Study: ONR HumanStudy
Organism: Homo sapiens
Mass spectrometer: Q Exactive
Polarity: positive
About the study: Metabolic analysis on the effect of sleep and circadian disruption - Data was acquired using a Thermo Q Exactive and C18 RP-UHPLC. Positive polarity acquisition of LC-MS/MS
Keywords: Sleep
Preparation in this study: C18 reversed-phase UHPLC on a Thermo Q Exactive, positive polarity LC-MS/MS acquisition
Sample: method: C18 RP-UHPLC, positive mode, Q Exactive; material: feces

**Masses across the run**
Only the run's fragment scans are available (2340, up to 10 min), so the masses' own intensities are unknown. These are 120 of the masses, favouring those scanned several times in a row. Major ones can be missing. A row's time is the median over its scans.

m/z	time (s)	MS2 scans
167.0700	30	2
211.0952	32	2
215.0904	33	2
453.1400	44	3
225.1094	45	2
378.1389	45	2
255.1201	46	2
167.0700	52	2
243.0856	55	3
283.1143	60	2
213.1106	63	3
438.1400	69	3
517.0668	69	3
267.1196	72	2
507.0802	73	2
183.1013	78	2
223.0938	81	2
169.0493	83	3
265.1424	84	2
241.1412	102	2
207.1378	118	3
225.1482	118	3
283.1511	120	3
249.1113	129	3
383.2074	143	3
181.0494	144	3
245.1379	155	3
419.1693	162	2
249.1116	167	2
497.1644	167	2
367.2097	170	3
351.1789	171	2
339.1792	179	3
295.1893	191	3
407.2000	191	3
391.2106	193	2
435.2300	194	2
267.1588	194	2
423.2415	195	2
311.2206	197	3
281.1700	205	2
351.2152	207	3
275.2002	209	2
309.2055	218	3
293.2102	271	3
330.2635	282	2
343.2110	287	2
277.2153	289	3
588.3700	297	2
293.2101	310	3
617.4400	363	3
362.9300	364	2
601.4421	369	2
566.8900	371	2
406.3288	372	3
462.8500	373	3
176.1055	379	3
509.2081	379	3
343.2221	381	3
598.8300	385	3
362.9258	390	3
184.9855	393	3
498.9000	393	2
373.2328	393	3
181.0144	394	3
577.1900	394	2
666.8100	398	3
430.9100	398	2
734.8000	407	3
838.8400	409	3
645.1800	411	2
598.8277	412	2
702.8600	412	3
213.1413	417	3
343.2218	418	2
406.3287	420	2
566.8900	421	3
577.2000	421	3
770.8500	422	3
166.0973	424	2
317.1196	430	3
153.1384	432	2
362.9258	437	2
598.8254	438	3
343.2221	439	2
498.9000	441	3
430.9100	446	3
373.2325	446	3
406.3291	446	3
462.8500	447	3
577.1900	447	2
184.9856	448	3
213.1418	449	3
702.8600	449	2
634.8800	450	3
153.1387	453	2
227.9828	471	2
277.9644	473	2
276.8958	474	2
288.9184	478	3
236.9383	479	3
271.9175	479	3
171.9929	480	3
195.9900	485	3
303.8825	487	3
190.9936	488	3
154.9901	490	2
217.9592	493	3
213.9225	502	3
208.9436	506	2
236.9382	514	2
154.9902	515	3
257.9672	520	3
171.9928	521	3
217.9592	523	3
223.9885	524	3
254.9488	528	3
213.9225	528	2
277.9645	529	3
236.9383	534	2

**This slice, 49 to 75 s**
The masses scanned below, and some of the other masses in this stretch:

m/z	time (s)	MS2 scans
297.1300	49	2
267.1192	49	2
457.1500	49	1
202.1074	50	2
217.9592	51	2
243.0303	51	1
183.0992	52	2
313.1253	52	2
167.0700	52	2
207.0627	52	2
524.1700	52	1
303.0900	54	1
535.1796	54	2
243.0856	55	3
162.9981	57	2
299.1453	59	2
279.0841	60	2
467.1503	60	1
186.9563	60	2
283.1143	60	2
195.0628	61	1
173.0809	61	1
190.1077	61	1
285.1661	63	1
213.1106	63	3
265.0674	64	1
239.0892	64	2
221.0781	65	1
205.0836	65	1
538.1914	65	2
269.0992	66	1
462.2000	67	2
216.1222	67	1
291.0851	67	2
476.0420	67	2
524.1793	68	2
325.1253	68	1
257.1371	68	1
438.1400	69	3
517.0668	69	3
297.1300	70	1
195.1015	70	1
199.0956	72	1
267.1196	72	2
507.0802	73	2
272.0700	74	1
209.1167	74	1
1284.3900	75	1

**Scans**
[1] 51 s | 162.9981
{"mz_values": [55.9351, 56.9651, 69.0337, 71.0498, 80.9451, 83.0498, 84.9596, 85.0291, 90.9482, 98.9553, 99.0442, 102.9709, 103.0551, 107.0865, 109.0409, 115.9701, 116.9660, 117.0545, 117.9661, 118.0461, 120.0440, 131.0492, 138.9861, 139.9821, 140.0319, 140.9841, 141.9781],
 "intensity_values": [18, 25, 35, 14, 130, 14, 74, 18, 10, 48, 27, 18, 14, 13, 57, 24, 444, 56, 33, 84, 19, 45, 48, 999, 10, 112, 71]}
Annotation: Likely inorganic or metal-containing ion. Estimated probability 0.80.

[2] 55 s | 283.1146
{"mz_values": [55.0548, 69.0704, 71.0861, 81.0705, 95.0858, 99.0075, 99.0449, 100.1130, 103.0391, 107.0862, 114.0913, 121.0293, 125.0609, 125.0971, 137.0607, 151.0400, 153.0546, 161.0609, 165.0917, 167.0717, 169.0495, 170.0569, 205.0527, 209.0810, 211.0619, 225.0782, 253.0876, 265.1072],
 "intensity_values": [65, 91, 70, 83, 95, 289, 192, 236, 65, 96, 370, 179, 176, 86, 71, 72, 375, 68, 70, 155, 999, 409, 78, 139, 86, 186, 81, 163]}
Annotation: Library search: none. No confident formula. Fragments with one fitting formula: 125.0609 C7H9O2+, 107.0862 C8H11+, 103.0391 C4H7O3+, 99.0449 C5H7O2+, 99.0075 C4H3O3+, 95.0858 C7H11+, 81.0705 C6H9+, 71.0861 C5H11+, 69.0704 C5H9+, 55.0548 C4H7+.

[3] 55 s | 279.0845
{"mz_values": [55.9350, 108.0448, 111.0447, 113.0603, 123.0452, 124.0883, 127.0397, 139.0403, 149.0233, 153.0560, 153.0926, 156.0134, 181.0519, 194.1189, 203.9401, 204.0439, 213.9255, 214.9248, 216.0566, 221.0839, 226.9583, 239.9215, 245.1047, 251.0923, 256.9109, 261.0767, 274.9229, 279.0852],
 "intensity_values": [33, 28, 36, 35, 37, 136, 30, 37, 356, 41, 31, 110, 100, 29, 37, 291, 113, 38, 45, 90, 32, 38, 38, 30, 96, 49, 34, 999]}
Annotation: Tentative composition C12H16NaO6+. This ion alone may not settle the call.

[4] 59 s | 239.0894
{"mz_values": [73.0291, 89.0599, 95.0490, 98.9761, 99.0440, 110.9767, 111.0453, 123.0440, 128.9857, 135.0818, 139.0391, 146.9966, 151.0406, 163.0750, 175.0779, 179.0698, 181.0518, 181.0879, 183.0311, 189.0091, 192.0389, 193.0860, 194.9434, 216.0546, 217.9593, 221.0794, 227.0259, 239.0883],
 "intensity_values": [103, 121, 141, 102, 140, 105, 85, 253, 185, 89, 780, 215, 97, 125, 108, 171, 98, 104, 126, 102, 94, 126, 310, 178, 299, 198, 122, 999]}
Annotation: Tentative composition C10H16NaO5+.

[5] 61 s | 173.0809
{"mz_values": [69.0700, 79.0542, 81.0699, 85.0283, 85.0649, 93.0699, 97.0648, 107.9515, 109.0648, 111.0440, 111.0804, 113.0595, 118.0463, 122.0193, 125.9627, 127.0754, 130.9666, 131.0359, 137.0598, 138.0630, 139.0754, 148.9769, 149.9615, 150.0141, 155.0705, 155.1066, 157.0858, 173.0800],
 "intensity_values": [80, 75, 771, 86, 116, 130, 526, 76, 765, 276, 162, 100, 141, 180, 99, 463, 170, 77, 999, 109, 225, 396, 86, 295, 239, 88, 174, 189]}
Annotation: Ion formula C8H13O4+; adduct and structure open. Estimated probability 0.99.
Peak assignments: 173.0800: C8H13O4+ precursor; 155.0705: C8H11O3+ loss of H2O; 137.0598: C8H9O2+ loss of 2 H2O; 127.0754: C7H11O2+ loss of CH2O2; 113.0595: C6H9O2+ loss of C2H4O2; 111.0804: C7H11O+ loss of CH2O3; 111.0440: C6H7O2+ loss of C2H6O2; 109.0648: C7H9O+ loss of CH2O2 + H2O; 97.0648: C6H9O+ loss of C2H4O3; 93.0699: C7H9+ loss of CH4O4; 85.0649: C5H9O+ loss of C3H4O3; 85.0283: C4H5O2+ loss of C4H8O2; 81.0699: C6H9+ loss of C2H4O4; 79.0542: C6H7+ loss of C2H6O4; 69.0700: C5H9+ loss of C3H4O4

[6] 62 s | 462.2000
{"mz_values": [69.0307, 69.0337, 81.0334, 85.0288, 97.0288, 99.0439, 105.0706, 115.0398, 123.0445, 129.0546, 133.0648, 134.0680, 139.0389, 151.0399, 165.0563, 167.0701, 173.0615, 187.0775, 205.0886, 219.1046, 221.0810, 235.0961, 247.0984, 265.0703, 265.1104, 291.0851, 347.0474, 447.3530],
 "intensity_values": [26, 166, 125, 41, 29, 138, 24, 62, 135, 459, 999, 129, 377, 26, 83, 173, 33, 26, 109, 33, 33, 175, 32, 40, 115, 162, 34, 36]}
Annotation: Tentative composition C20H32NO11+. This scan alone may not settle the call. Estimated probability 0.67.
Peak assignments: 235.0961: C13H15O4+; 167.0701: C9H11O3+; 139.0389: C7H7O3+; 133.0648: C9H9O+; 129.0546: C6H9O3+; 123.0445: C7H7O2+; 115.0398: C5H7O3+; 99.0439: C5H7O2+; 85.0288: C4H5O2+; 81.0334: C5H5O+; 69.0337: C4H5O+

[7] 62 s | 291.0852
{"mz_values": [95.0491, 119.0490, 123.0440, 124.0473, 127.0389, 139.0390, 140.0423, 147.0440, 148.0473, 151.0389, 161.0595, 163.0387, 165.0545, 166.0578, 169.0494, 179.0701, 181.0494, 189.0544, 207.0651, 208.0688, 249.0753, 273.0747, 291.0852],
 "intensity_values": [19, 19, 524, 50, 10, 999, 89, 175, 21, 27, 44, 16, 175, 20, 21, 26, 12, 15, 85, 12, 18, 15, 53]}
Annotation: epicatechin, C15H14O6, [M+H]+, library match (level 2). SMILES c1cc(O)c(O)cc1C1Oc2cc(O)cc(O)c2CC1O Alternative with the same formula: 3`,4,4`,5,7-Pentahydroxyflavan (Oc1cc(O)c2c(c1)OC(c1ccc(O)c(O)c1)CC2O). Compound class: Phenylpropanoids and polyketides / Flavonoids.
Peak assignments: 291.0852: C15H15O6+ precursor; 249.0753: C13H13O5+ loss of C2H2O; 207.0651: C11H11O4+ loss of C4H4O2; 189.0544: C11H9O3+ loss of C4H6O3; 181.0494: C9H9O4+ loss of C6H6O2; 179.0701: C10H11O3+ loss of C5H4O3; 169.0494: C8H9O4+ loss of C7H6O2; 165.0545: C9H9O3+ loss of C6H6O3; 163.0387: C9H7O3+ loss of C6H8O3; 161.0595: C10H9O2+ loss of C5H6O4; 151.0389: C8H7O3+ loss of C7H8O3; 147.0440: C9H7O2+ loss of C6H8O4; 139.0390: C7H7O3+ loss of C8H8O3; 123.0440: C7H7O2+ loss of C8H8O4; 119.0490: C8H7O+ loss of C7H8O5; 95.0491: C6H7O+ loss of C9H8O5

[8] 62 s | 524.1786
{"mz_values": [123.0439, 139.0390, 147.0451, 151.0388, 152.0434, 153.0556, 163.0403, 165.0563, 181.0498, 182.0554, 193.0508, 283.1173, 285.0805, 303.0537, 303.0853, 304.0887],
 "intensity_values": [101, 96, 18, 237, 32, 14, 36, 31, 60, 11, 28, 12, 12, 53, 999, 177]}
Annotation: C24H30NO12+; most likely C24H26O12 as [M+NH4]+. No structure assigned. Estimated probability 0.90.
Peak assignments: 303.0853: C16H15O6+; 303.0537: C8H15O12+; 181.0498: C9H9O4+; 151.0388: C8H7O3+; 139.0390: C7H7O3+; 123.0439: C7H7O2+

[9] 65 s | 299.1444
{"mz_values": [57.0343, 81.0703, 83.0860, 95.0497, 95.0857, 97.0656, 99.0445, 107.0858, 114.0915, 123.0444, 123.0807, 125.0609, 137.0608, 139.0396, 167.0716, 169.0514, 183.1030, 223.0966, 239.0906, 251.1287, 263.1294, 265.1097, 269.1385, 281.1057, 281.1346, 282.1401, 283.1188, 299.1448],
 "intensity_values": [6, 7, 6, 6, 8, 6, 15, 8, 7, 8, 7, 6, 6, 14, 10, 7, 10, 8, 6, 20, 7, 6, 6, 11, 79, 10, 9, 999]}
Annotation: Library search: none. Ranked ion formulas (unconfirmed): C10H23N2O8+ 0.23. Neutral losses: H2O to 281.1346. Fragments with one fitting formula: 125.0609 C7H9O2+, 107.0858 C8H11+, 97.0656 C6H9O+, 95.0857 C7H11+, 83.0860 C6H11+, 81.0703 C6H9+, 57.0343 C3H5O+.

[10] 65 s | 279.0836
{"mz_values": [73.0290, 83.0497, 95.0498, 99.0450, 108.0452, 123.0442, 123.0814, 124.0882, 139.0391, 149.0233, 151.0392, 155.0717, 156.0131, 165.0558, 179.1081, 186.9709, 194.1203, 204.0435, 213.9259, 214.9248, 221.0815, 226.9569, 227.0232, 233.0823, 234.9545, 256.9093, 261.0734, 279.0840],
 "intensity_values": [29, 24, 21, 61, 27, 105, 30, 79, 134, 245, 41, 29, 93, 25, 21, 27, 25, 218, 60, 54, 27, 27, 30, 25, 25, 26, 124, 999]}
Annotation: Likely metal adduct ion. Estimated probability 0.51.

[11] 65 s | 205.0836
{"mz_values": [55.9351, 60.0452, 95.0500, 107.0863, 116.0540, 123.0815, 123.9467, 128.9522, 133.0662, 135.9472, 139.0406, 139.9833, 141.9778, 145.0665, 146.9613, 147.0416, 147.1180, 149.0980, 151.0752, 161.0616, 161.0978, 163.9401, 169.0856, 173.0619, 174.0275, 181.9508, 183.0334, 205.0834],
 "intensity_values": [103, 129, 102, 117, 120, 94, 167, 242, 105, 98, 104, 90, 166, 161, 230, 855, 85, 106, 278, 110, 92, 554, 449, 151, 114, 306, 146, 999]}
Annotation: Tentative composition C10H14NaO3+.

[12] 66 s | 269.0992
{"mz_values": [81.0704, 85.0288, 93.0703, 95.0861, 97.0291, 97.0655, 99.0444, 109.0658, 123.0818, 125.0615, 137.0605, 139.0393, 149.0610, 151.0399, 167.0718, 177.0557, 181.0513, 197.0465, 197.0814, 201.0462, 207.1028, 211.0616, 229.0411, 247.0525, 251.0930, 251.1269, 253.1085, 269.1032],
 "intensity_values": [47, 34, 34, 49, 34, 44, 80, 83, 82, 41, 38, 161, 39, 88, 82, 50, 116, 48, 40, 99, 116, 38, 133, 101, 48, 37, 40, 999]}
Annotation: Probably not a sample metabolite as such: calcium adduct ion, CaC11H21N2OS+. Estimated probability 0.54.

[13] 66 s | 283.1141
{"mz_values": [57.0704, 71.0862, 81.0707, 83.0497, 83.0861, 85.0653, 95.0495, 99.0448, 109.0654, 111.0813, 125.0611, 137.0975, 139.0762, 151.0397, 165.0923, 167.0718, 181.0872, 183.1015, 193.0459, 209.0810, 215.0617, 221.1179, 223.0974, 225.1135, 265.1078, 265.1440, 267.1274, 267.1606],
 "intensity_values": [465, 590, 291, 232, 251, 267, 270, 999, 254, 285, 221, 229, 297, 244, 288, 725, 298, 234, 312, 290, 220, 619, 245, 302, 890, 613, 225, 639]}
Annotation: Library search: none. No confident formula. Fragments with one fitting formula: 125.0611 C7H9O2+, 111.0813 C7H11O+, 83.0861 C6H11+, 81.0707 C6H9+, 71.0862 C5H11+, 57.0704 C4H9+.

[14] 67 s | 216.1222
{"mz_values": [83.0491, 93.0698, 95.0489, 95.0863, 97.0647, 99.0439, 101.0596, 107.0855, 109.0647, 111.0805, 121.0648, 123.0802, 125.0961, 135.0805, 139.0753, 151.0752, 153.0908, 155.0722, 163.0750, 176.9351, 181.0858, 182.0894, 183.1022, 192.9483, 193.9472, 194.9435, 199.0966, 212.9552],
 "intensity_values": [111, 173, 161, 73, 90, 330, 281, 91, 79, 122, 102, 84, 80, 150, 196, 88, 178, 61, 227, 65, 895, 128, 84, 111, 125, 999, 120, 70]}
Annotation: C10H18NO4+; most likely C10H14O4 as [M+NH4]+. No structure assigned. Estimated probability 0.98.
Chance of each structure for C10H14O4 [M+NH4]+: 1-(2-methyl-5-oxooxolan-2-yl)pentane-1,4-dione, CC(=O)CCC(=O)C1(C)CCC(=O)O1: 0.11; CC1C2OC3(C)CC(=O)C1CC3(O)O2: 0.05; none of these: 0.84
Peak assignments: 199.0966: C10H15O4+ loss of NH3; 181.0858: C10H13O3+ loss of H2O + NH3; 163.0750: C10H11O2+ loss of 2 H2O + NH3; 153.0908: C9H13O2+ loss of CH5NO2; 151.0752: C9H11O2+; 139.0753: C8H11O2+ loss of C2H7NO2; 121.0648: C8H9O+; 111.0805: C7H11O+ loss of C3H7NO3; 109.0647: C7H9O+ loss of C3H9NO3; 107.0855: C8H11+ loss of C2H7NO4; 101.0596: C5H9O2+ loss of C5H9NO2; 99.0439: C5H7O2+ loss of C5H11NO2; 97.0647: C6H9O+ loss of C4H9NO3; 95.0863: C7H11+ loss of C3H7NO4; 95.0489: C6H7O+ loss of C4H11NO3; 93.0698: C7H9+ loss of C3H9NO4; 83.0491: C5H7O+ loss of C5H11NO3

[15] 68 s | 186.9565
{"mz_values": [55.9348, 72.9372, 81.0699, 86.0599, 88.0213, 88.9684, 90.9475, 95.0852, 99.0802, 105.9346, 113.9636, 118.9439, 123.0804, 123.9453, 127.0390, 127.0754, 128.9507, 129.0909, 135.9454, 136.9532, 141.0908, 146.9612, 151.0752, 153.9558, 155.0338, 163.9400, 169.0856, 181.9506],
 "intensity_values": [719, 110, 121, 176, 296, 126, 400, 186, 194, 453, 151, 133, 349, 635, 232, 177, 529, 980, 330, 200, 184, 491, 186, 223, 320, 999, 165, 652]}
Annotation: Likely inorganic or metal-containing ion. Estimated probability 0.80.

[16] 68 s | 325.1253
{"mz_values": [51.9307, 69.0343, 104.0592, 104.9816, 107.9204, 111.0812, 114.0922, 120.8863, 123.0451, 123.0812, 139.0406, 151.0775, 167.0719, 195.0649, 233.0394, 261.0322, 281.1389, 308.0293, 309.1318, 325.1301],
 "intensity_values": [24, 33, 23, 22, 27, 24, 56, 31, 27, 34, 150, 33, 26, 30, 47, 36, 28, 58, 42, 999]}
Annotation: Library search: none. No confident formula. Fragments with one fitting formula: 123.0451 C7H7O2+, 114.0922 C6H12NO+.

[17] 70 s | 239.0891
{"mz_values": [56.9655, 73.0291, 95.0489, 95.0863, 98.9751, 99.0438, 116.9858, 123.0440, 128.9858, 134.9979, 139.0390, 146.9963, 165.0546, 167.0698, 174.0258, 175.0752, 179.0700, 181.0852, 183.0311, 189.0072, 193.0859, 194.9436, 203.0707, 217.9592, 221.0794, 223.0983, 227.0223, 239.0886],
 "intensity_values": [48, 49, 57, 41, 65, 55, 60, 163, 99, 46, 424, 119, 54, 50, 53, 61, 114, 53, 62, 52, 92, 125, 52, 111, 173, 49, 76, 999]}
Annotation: Tentative composition C10H16NaO5+. Estimated probability 0.56.
Peak assignments: 239.0886: C10H16NaO5+ precursor; 221.0794: C10H14NaO4+ loss of H2O; 181.0852: C10H13O3+; 179.0700: C10H11O3+; 167.0698: C9H11O3+; 165.0546: C9H9O3+; 139.0390: C7H7O3+; 123.0440: C7H7O2+; 99.0438: C5H7O2+ loss of C5H9NaO3; 95.0863: C7H11+ loss of C3H5NaO5; 95.0489: C6H7O+ loss of C4H9NaO4; 73.0291: C3H5O2+ loss of C7H11NaO3

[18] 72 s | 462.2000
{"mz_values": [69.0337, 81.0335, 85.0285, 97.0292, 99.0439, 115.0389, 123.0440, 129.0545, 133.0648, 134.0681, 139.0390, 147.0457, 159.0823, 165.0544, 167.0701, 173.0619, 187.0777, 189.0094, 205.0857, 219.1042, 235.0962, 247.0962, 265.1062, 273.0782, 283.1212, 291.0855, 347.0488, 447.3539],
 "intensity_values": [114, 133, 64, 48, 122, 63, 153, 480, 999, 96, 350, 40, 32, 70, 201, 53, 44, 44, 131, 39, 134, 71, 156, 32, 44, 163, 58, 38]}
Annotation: C20H32NO11+; most likely C20H28O11 as [M+NH4]+. No structure assigned. This scan alone may not settle the call. Estimated probability 0.82.
Peak assignments: 265.1062: C14H17O5+ loss of C6H15NO6; 247.0962: C14H15O4+; 235.0962: C13H15O4+; 205.0857: C12H13O3+; 167.0701: C9H11O3+; 165.0544: C9H9O3+; 139.0390: C7H7O3+; 133.0648: C9H9O+; 129.0545: C6H9O3+; 123.0440: C7H7O2+; 115.0389: C5H7O3+; 99.0439: C5H7O2+; 97.0292: C5H5O2+; 85.0285: C4H5O2+; 81.0335: C5H5O+; 69.0337: C4H5O+

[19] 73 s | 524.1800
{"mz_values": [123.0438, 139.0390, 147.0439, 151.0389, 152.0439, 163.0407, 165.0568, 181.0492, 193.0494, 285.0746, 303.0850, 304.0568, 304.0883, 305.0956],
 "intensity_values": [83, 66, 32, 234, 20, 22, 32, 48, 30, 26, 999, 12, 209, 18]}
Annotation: C24H30NO12+; most likely C24H26O12 as [M+NH4]+. No structure assigned. Estimated probability 0.90.
Peak assignments: 303.0850: C16H15O6+; 181.0492: C9H9O4+; 151.0389: C8H7O3+; 139.0390: C7H7O3+; 123.0438: C7H7O2+

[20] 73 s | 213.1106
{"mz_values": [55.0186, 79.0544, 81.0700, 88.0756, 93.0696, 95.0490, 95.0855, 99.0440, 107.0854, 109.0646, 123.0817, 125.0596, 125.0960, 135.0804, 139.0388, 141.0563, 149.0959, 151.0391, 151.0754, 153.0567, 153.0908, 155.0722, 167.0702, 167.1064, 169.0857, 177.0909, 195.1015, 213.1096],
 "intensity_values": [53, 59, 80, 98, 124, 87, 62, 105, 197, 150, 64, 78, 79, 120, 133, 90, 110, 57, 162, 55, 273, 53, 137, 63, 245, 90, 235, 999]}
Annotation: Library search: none. No confident formula. Neutral losses: H2O to 195.1015, 2 H2O to 177.0909, C2H6O to 167.0702, C2H4O2 to 153.0908. Fragments with one fitting formula: 107.0854 C8H11+, 95.0855 C7H11+, 93.0696 C7H9+, 88.0756 C4H10NO+, 81.0700 C6H9+, 79.0544 C6H7+.

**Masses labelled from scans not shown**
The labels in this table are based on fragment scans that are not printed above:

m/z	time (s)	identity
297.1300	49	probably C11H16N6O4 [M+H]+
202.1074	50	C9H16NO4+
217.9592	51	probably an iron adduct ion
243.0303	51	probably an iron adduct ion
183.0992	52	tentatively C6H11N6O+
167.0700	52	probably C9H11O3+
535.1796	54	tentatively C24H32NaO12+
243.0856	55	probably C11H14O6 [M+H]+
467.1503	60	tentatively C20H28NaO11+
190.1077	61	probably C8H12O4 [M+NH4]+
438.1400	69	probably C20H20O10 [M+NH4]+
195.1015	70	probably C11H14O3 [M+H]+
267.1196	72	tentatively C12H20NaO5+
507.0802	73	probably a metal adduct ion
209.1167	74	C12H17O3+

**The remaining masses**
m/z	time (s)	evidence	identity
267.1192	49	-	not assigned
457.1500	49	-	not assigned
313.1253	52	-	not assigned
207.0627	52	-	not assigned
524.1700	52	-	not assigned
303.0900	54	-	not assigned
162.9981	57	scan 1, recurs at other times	probably an inorganic or metal-containing ion (perhaps background, or a peak's tail)
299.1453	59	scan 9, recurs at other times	not assigned (perhaps background, or a peak's tail)
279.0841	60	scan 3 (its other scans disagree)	tentatively C12H16NaO6+
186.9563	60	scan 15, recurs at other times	probably an inorganic or metal-containing ion (perhaps background, or a peak's tail)
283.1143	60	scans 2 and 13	not assigned
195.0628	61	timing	probably [M+Na]+ of the molecule that gives 190.1077 (C8H12O4)
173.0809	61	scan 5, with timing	probably [M+H]+ of the molecule that gives 190.1077 (C8H12O4)
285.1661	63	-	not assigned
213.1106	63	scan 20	not assigned
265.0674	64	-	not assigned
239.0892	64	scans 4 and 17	tentatively C10H16NaO5+
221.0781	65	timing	probably [M+Na]+ of the molecule that gives 216.1222 (C10H14O4)
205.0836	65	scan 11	tentatively C10H14NaO3+
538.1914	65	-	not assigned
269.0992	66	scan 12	probably a calcium adduct ion
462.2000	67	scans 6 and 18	probably C20H28O11 [M+NH4]+
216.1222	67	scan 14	probably C10H14O4 [M+NH4]+
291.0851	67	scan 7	putatively epicatechin or an isomer, C15H14O6 [M+H]+
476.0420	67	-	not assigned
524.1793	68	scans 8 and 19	probably C24H26O12 [M+NH4]+
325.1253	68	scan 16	not assigned
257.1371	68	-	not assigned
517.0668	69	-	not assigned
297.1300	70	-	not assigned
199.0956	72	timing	probably [M+H]+ of the molecule that gives 216.1222 (C10H14O4)
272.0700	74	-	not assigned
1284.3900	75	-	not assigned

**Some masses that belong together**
- At 61 s, 3 masses probably come from one molecule, C8H12O4: 190.1077 [M+NH4]+, 173.0809 [M+H]+ and 195.0628 [M+Na]+.
- At 67 s, 3 masses probably come from one molecule, C10H14O4: 216.1222 [M+NH4]+, 199.0956 [M+H]+ and 221.0781 [M+Na]+.